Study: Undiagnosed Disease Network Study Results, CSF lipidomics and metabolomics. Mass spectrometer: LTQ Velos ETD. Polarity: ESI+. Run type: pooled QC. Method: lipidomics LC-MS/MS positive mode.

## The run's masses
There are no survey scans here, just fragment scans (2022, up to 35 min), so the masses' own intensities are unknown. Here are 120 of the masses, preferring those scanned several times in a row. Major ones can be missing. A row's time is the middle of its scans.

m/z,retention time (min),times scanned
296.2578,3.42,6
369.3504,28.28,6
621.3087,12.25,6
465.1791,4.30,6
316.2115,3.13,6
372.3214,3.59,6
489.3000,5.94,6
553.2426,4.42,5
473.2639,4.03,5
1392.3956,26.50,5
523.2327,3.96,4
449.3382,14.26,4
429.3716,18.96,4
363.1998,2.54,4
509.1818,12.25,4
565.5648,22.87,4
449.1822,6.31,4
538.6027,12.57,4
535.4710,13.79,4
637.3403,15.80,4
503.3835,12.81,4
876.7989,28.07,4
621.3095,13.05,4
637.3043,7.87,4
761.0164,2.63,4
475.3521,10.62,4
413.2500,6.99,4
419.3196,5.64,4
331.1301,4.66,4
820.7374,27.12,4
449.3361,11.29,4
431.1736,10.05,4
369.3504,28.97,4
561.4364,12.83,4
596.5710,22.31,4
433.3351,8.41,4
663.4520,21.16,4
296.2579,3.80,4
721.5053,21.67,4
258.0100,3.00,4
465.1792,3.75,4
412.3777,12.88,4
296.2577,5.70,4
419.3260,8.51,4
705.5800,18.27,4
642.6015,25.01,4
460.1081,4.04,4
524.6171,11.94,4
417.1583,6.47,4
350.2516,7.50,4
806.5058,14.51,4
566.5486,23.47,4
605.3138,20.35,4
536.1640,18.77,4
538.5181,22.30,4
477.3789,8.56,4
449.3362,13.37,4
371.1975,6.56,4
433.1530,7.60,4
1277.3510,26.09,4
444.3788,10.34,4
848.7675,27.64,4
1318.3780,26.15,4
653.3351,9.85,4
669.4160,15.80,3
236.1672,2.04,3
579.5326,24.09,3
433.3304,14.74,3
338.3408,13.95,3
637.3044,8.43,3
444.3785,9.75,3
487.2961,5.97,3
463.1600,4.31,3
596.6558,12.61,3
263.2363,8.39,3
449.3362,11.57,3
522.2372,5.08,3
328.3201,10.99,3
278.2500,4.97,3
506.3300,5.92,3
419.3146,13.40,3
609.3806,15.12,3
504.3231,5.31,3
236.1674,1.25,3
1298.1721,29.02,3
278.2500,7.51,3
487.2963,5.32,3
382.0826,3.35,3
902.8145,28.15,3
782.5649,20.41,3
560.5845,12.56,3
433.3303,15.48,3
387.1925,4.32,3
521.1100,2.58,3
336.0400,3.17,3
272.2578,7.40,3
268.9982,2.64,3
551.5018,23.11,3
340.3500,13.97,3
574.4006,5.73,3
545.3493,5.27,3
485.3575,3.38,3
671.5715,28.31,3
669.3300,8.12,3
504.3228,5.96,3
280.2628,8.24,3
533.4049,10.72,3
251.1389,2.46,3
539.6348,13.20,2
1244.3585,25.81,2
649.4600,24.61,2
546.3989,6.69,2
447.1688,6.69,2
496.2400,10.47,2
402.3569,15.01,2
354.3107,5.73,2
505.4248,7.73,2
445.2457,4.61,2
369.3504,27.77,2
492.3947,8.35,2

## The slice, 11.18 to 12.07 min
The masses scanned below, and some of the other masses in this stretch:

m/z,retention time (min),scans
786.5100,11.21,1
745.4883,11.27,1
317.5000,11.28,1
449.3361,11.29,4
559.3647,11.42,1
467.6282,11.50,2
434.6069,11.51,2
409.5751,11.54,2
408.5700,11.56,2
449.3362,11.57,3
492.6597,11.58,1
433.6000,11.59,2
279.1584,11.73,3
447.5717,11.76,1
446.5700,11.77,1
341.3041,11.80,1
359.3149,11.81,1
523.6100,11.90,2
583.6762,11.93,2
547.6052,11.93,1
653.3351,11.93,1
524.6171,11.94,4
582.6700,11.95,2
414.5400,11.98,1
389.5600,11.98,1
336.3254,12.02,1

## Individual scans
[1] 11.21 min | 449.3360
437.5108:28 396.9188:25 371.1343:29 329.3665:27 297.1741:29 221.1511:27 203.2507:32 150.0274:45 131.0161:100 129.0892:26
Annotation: Tentative composition C26H45N2O4+. A better scan would help confirm this.

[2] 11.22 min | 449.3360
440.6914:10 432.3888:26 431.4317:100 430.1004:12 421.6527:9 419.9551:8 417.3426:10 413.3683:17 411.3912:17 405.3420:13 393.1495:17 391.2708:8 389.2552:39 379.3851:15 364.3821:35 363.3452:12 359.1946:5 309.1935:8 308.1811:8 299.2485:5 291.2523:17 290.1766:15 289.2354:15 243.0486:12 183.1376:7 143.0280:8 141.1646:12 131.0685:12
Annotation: Tentative composition C26H45N2O4+. A better scan would help confirm this. Some main peaks are unassigned, so the spectrum may be mixed.

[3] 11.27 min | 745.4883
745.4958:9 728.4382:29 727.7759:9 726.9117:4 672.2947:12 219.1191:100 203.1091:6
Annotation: Tentative composition C44H65N4O6+. Another ion of the same compound would help confirm this. Some main peaks are unassigned, so the spectrum may be mixed.

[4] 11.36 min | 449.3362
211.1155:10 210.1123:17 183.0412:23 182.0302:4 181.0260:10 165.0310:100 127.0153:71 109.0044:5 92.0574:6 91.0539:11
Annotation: Tentative composition C26H45N2O4+. A better scan would help confirm this.

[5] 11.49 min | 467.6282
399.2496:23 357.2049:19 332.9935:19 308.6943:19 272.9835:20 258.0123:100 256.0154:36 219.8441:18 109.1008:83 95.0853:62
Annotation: Fragments with one fitting formula: 109.1008 C8H13+, 95.0853 C7H11+.

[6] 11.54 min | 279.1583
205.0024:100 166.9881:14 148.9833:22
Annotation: Tentative composition C16H23O4+. Some main peaks are unassigned, so the spectrum may be mixed.

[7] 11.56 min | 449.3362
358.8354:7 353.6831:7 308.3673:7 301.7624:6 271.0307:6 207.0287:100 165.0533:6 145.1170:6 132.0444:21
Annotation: Tentative composition C26H45N2O4+. A better scan would help confirm this. Some main peaks are unassigned, so the spectrum may be mixed.

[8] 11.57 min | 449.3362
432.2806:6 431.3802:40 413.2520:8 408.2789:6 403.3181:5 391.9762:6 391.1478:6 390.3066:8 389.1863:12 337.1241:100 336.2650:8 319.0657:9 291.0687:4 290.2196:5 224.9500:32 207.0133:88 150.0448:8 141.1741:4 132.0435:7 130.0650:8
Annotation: Tentative composition C26H45N2O4+. A better scan would help confirm this. Some main peaks are unassigned, so the spectrum may be mixed.

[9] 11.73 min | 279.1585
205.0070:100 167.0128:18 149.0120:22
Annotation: Composition C16H23O4+; not identified further. A better scan would help confirm this. Some main peaks are unassigned, so the spectrum may be mixed.

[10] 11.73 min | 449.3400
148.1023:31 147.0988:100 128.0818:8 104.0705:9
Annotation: Fragments with one fitting formula: 128.0818 C5H10N3O+, 104.0705 C4H10NO2+.

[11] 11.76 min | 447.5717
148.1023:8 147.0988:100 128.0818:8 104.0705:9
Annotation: Fragments with one fitting formula: 128.0818 C5H10N3O+, 104.0705 C4H10NO2+.

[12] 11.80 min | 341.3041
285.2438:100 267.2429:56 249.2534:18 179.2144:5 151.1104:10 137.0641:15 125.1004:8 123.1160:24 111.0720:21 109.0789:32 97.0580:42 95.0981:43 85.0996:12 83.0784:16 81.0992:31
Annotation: Tentative composition C21H41O3+. A better scan would help confirm this. Some main peaks are unassigned, so the spectrum may be mixed.

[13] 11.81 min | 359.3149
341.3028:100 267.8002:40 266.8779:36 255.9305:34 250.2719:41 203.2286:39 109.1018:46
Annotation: Composition C21H43O4+; not identified further. A better scan would help confirm this.

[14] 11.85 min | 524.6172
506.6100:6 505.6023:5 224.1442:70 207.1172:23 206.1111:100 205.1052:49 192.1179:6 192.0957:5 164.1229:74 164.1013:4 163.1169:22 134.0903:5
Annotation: Reads as inorganic or metal-containing ion. A better scan would help confirm this.

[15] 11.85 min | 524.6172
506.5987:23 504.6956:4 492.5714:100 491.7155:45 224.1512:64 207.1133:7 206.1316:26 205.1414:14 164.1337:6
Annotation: Reads as inorganic or metal-containing ion. A better scan would help confirm this.

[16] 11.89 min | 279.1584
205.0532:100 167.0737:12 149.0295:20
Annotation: Composition C16H23O4+; not identified further. A better scan would help confirm this. Some main peaks are unassigned, so the spectrum may be mixed.

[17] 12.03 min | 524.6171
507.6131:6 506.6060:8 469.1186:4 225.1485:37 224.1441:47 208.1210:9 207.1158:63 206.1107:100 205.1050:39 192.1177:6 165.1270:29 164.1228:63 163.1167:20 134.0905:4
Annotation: Reads as inorganic or metal-containing ion. A better scan would help confirm this.

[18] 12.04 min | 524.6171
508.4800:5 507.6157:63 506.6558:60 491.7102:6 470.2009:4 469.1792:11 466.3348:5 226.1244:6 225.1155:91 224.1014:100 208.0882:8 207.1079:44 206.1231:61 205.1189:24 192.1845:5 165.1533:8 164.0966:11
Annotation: Reads as inorganic or metal-containing ion. A better scan would help confirm this.

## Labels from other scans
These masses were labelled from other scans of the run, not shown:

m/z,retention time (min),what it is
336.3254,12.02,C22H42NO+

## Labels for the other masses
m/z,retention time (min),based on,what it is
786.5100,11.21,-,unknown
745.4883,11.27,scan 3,tentatively C44H65N4O6+ (the spectrum may be mixed)
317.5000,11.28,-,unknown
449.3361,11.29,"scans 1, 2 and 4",tentatively C26H45N2O4+
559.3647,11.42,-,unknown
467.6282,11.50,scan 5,unknown
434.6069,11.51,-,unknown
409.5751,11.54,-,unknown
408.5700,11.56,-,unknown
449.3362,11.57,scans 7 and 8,tentatively C26H45N2O4+ (the spectrum may be mixed)
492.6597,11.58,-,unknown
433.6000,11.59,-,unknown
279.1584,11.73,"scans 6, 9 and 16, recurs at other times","tentatively C16H23O4+ (the spectrum may be mixed) (perhaps background, or a peak's tail)"
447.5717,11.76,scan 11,unknown
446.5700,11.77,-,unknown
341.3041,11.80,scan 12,tentatively C21H41O3+ (the spectrum may be mixed)
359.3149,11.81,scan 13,probably C21H43O4+
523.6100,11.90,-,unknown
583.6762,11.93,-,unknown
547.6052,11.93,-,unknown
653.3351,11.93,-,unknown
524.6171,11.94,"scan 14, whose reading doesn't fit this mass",unknown
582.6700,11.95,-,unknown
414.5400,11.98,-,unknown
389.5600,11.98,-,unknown